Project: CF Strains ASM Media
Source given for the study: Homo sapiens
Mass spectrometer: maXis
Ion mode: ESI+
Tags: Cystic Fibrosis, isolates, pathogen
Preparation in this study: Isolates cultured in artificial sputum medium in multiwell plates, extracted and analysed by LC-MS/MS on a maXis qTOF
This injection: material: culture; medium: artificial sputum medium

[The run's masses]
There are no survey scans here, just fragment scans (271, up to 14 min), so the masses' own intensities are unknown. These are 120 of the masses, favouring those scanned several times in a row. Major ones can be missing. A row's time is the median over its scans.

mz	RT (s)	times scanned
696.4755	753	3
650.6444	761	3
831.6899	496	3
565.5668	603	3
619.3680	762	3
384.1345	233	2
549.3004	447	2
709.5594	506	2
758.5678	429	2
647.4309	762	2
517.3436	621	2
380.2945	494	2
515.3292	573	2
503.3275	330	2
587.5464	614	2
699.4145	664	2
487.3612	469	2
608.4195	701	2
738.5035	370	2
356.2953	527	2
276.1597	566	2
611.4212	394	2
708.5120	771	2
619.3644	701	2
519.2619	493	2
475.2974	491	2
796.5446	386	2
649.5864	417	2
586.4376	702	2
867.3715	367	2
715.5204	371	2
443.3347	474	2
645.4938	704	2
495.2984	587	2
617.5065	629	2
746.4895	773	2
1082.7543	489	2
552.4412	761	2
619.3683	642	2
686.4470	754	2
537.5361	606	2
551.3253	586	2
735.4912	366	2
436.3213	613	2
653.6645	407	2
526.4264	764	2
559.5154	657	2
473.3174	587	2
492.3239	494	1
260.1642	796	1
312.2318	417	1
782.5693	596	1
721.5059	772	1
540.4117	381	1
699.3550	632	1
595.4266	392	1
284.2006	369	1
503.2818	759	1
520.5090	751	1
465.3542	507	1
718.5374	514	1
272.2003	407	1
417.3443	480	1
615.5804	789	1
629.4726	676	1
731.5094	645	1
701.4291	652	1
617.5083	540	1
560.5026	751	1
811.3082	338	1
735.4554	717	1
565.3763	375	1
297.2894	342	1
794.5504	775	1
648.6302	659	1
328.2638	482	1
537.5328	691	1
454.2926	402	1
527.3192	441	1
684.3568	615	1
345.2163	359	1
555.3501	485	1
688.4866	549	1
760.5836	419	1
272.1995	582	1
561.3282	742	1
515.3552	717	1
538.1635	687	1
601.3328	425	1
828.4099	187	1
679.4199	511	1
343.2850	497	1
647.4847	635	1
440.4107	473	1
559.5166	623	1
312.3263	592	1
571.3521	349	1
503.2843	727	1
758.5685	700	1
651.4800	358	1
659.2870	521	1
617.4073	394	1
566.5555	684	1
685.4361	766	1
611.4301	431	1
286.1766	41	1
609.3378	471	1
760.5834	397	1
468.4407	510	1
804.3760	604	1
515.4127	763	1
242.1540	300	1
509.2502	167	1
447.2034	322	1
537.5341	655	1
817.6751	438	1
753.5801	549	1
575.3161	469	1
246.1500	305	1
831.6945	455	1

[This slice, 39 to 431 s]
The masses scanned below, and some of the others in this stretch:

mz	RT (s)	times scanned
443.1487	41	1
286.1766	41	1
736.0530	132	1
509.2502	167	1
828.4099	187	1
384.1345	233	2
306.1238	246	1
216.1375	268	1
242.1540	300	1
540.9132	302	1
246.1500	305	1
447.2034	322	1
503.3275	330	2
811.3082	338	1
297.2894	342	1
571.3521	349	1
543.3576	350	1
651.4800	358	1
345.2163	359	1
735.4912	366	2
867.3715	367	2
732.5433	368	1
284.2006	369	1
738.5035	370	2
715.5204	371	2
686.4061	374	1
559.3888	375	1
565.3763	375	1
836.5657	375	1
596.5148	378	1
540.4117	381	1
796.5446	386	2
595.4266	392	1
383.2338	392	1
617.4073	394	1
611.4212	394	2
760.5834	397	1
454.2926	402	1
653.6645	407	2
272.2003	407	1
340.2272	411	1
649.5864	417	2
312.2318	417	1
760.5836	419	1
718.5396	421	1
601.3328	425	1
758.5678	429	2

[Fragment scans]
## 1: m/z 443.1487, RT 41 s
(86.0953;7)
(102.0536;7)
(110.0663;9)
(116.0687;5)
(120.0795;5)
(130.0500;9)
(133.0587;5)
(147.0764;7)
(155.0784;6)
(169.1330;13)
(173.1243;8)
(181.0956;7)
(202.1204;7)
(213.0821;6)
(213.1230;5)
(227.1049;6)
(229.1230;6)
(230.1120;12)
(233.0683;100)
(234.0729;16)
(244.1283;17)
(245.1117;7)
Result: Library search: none. Formula candidates: C19H27N2O8S+, score 0.09. Low-mass fragments fit 130.0500 C5H8NO3+, 102.0536 C4H8NO2+, 86.0953 C5H12N+.

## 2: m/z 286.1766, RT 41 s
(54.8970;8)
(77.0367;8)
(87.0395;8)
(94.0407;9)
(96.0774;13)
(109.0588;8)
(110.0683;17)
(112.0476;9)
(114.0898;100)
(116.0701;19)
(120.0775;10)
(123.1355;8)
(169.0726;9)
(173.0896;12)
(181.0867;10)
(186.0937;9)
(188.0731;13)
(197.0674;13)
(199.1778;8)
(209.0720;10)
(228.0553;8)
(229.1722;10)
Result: Best ion formula, uncertain: C13H24N3O4+. This spectrum alone may not be enough to confirm it.

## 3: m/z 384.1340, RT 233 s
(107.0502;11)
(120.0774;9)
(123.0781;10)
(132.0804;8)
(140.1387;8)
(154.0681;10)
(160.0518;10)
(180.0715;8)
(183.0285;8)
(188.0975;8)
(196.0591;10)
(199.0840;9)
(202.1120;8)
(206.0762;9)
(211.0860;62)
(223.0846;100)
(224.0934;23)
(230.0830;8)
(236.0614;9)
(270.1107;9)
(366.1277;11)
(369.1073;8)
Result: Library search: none. Formula: undetermined. Low-mass fragments fit 107.0502 C7H7O+.

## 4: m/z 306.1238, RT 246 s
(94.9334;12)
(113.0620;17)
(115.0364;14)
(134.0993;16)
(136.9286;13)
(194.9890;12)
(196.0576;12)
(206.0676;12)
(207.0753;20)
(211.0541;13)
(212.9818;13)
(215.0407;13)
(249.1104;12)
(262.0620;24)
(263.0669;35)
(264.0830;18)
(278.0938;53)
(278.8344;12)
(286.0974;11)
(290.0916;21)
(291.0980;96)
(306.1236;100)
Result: Best ion formula, uncertain: C18H16N3O2+.

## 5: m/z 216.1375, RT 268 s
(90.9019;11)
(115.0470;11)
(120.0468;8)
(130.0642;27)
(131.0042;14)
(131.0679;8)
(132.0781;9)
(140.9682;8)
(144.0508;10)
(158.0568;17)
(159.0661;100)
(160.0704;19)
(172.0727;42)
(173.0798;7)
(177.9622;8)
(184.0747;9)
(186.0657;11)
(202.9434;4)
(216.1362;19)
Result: The ion is C14H18NO+. A better scan would help confirm this. Some main peaks are unassigned, so the spectrum may be mixed.

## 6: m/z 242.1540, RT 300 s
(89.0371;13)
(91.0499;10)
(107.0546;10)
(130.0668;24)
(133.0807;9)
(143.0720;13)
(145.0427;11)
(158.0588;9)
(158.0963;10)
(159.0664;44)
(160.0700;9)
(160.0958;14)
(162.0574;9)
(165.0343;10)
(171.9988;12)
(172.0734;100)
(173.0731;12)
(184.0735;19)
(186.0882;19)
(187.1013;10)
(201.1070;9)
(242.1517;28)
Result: The ion is C16H20NO+. Some main peaks are unassigned, so the spectrum may be mixed.

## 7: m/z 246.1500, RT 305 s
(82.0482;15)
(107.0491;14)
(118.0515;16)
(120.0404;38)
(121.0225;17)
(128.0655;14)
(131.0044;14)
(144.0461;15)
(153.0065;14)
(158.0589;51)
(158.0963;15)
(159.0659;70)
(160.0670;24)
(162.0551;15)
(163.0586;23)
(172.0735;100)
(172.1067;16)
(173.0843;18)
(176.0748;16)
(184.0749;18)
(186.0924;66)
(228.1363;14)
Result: Likely formula C15H19NO2 ([M+H]+, ion C15H20NO2+). Some main peaks are unassigned, so the spectrum may be mixed.

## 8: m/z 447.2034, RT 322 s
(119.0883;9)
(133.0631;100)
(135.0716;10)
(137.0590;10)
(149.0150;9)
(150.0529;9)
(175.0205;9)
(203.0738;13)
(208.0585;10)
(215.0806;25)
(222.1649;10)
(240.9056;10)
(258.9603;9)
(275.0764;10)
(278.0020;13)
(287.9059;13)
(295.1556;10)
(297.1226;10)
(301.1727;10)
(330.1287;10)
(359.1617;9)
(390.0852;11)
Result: Best ion formula, uncertain: C24H31O8+. A better scan would help confirm this. Some main peaks are unassigned, so the spectrum may be mixed.

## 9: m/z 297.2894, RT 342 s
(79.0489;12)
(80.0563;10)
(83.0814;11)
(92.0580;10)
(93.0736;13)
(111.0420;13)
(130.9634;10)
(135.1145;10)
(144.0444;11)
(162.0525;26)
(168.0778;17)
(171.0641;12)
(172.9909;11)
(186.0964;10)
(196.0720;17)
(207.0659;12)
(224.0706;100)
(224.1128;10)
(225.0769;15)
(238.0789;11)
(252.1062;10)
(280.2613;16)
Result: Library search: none. Formula: undetermined. Precursor loses NH3 to 280.2613.

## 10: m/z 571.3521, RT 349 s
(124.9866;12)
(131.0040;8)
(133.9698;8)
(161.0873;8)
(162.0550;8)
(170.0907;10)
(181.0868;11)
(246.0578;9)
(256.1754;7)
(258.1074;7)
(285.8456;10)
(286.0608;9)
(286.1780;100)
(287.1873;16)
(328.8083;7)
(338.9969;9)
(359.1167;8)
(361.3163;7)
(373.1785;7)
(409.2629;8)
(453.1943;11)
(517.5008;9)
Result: Best ion formula, uncertain: C36H47N2O4+. Another ion of the same compound would help confirm this. Estimated probability 0.63.
Peak assignments:
- 162.0550 C9H8NO2+
- 181.0868 C10H13O3+
- 286.1780 C18H24NO2+
- 373.1785 C25H25O3+
- 409.2629 C29H33N2+

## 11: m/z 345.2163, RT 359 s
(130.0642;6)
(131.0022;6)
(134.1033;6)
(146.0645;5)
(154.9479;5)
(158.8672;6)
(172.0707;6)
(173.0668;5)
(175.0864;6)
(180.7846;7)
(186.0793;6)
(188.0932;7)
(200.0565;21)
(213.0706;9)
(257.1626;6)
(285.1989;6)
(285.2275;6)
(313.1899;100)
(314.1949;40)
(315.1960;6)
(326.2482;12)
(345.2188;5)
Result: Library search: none. Formula: undetermined. Precursor loses CH4O to 313.1899.

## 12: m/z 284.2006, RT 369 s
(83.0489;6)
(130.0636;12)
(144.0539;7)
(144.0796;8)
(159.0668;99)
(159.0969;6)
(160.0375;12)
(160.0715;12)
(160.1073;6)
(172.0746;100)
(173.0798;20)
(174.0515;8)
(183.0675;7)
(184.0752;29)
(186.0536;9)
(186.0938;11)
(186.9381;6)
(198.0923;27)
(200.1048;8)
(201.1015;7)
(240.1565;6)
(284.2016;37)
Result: Likely formula C19H25NO ([M+H]+, ion C19H26NO+). A better scan would help confirm this. Estimated probability 0.80.
Peak assignments:
- 83.0489 C5H7O+
- 144.0796 C10H10N+
- 172.0746 C11H10NO+
- 184.0752 C12H10NO+
- 198.0923 C13H12NO+ (C6H14 lost)
- 284.2016 precursor
Chance of each structure for C19H25NO [M+H]+:
- 3-methyl-2-[(E)-non-2-enyl]-1H-quinolin-4-one, CCCCCCC=CCc1[nH]c2ccccc2c(=O)c1C, p=9%
- 3-methyl-2-[(E)-non-1-enyl]-1H-quinolin-4-one, CCCCCCCC=Cc1[nH]c2ccccc2c(=O)c1C, p=6%
- CCCCCCC1CCc2cc(=O)c3ccccc3n2C1 (in silico), p=4%
- 2-methyl-3-[(E)-non-1-enyl]-1H-quinolin-4-one, CCCCCCCC=Cc1c(C)[nH]c2ccccc2c1=O, p=3%
- not listed, p=78%

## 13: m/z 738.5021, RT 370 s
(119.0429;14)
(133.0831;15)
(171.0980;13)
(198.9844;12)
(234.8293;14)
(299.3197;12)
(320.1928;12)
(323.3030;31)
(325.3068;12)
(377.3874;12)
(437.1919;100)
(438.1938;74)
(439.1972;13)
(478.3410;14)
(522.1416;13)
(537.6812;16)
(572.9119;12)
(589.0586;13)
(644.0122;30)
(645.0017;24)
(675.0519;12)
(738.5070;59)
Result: Best ion formula, uncertain: C41H73NO8P+. A better scan would help confirm this.

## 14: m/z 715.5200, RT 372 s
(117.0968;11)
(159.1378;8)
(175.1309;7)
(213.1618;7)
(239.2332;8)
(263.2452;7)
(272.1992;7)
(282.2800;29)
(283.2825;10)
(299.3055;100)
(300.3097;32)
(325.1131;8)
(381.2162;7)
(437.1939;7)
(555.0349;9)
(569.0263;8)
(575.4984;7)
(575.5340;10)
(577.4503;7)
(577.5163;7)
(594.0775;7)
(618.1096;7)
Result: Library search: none. Formula: undetermined.

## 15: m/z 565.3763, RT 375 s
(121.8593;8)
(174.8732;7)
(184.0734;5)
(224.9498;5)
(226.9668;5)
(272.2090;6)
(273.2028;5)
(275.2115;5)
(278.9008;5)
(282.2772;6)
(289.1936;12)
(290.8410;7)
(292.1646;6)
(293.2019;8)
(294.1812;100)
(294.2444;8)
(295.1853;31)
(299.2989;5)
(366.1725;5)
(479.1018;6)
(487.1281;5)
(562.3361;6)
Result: Best ion formula, uncertain: C36H50N2NaO2+. Another ion of the same compound would help confirm this. Estimated probability 0.83.
Peak assignments:
- 282.2772 C18H36NO+
- 293.2019 C20H25N2+
- 294.1812 C18H25NNaO+
- 294.2444 C18H32NO2+

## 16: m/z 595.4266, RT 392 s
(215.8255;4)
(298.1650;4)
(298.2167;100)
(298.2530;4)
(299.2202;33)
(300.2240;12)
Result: Best ion formula, uncertain: C40H55N2O2+. A better scan would help confirm this. Estimated probability 0.79.
Peak assignments:
- 298.2167 C20H28NO+
- 298.2530 C21H32N+

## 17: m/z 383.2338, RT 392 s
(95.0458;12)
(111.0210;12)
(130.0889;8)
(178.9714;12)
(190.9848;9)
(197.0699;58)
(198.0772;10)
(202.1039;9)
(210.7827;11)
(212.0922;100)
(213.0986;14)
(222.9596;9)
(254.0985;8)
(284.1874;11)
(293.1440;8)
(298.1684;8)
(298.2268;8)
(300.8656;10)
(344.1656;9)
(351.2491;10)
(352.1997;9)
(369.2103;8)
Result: Likely formula C23H30N2O3 ([M+H]+, ion C23H31N2O3+). Some main peaks are unassigned, so the spectrum may be mixed.

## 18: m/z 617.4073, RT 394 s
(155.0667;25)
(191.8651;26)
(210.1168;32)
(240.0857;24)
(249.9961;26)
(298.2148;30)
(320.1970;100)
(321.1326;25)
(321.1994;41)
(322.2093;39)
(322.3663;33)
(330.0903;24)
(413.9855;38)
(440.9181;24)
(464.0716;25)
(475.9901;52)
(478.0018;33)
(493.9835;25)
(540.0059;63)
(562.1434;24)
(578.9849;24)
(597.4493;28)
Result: Best ion formula, uncertain: C40H54N2NaO2+. Another ion of the same compound would help confirm this. Some main peaks are unassigned, so the spectrum may be mixed.

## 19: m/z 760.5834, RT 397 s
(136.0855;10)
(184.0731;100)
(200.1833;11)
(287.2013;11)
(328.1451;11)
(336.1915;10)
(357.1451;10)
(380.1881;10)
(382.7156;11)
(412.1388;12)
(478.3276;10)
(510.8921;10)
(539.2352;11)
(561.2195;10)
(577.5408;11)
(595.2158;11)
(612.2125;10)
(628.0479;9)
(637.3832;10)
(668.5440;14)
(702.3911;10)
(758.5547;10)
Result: [M+H]+ of PC 34:1, C42H82NO8P (rule-based lipid annotation).
Peak assignments:
- 184.0731 C5H15NO4P+
- 287.2013 C19H27O2+
- 336.1915 C15H31NO5P+
- 357.1451 C17H26O6P+
- 478.3276 C24H49NO6P+

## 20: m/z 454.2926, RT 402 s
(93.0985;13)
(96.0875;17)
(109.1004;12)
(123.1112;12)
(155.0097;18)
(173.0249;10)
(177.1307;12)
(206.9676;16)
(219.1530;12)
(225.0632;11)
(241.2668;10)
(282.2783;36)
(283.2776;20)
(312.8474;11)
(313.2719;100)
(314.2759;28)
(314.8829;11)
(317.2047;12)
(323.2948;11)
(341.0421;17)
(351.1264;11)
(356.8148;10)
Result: LPE 16:0, C21H44NO7P, [M+H]+; lysophosphatidylethanolamine by its class-specific fragments.
Peak assignments:
- 109.1004 C8H13+
- 155.0097 C3H8O5P+
- 282.2783 C18H36NO+
- 313.2719 C19H37O3+

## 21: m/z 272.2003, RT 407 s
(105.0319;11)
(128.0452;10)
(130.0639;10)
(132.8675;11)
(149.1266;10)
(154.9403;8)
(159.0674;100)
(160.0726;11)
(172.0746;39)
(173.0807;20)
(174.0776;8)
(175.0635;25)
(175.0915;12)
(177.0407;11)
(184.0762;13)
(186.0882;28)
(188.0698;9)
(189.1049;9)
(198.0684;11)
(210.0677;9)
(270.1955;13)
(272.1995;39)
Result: [M+H]+ of C18H25NO, probably 2-Nonylquinolin-4(1h)-One, CCCCCCCCCc1cc(=O)c2ccccc2[nH]1.

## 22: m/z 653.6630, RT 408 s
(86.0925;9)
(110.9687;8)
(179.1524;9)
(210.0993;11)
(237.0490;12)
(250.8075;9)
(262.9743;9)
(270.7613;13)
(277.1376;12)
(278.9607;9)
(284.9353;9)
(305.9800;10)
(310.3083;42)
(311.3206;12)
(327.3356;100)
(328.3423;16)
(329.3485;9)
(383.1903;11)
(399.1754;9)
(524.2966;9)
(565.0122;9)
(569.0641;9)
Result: Best ion formula, uncertain: C40H85N4O2+. A better scan would help confirm this. Estimated probability 0.78.
Peak assignments:
- 310.3083 C20H40NO+
- 327.3356 C20H43N2O+

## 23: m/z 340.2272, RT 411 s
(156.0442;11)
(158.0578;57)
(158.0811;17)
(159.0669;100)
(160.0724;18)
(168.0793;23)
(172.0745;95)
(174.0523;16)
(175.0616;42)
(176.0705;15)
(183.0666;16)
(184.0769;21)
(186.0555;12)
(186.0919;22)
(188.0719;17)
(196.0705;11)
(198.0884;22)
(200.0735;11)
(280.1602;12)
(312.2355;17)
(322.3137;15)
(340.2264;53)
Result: The ion is C22H30NO2+. Estimated probability 0.98.
Peak assignments:
- 156.0442 C10H6NO+
- 172.0745 C11H10NO+
- 176.0705 C10H10NO2+
- 184.0769 C12H10NO+
- 186.0555 C11H8NO2+
- 186.0919 C12H12NO+
- 188.0719 C11H10NO2+
- 340.2264 precursor

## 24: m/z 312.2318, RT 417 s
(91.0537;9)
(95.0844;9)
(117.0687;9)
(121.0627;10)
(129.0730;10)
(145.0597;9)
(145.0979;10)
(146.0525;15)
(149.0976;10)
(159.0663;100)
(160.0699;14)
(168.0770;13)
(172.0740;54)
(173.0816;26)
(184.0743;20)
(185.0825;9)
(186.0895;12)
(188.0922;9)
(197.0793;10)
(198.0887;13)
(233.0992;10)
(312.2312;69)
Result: The ion is C21H30NO+. A better scan would help confirm this. Some main peaks are unassigned, so the spectrum may be mixed.

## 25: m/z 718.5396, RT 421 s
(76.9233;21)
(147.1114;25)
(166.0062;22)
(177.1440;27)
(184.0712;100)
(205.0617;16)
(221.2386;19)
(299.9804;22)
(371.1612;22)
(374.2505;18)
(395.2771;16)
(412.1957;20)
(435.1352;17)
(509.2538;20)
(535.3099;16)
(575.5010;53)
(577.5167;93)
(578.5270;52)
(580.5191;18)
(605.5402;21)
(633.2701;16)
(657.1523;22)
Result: The ion is C39H77NO8P+.

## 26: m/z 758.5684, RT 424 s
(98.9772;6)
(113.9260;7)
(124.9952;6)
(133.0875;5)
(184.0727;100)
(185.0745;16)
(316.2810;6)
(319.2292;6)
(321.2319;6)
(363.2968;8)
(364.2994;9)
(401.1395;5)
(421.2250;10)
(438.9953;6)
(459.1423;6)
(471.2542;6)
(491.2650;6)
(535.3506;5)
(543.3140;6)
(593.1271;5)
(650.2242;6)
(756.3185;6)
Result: [M+H]+ of PC 34:2, C42H80NO8P (rule-based lipid annotation).
Peak assignments:
- 184.0727 C5H15NO4P+

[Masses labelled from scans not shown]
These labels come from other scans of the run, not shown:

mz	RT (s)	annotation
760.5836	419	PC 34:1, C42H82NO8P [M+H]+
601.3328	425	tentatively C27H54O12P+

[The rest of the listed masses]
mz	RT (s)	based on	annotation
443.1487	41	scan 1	no label
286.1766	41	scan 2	tentatively C13H24N3O4+
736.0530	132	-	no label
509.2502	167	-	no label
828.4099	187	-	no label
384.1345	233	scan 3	no label
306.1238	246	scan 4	tentatively C18H16N3O2+
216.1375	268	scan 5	probably C14H18NO+ (the spectrum may be mixed)
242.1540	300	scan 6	probably C16H20NO+ (the spectrum may be mixed)
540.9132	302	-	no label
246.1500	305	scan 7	probably C15H19NO2 [M+H]+ (the spectrum may be mixed)
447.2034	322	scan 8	tentatively C24H31O8+ (the spectrum may be mixed)
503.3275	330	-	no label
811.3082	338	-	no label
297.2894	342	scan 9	no label
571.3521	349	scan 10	tentatively C36H47N2O4+
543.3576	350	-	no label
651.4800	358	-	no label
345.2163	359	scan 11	no label
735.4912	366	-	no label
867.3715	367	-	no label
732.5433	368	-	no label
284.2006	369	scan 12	probably C19H25NO [M+H]+
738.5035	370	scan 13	tentatively C41H73NO8P+
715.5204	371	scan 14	no label
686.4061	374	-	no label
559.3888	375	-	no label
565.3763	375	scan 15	tentatively C36H50N2NaO2+
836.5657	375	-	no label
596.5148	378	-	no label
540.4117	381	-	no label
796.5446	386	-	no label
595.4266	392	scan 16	tentatively C40H55N2O2+
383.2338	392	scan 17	probably C23H30N2O3 [M+H]+ (the spectrum may be mixed)
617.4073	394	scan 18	tentatively C40H54N2NaO2+ (the spectrum may be mixed)
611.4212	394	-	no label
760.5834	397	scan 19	PC 34:1, C42H82NO8P [M+H]+
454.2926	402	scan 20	LPE 16:0, C21H44NO7P [M+H]+
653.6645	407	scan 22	tentatively C40H85N4O2+
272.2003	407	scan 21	likely 2-Nonylquinolin-4(1h)-One, C18H25NO [M+H]+
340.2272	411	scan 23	C22H30NO2+
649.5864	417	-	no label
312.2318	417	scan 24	probably C21H30NO+ (the spectrum may be mixed)
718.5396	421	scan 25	probably C39H77NO8P+
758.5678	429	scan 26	PC 34:2, C42H80NO8P [M+H]+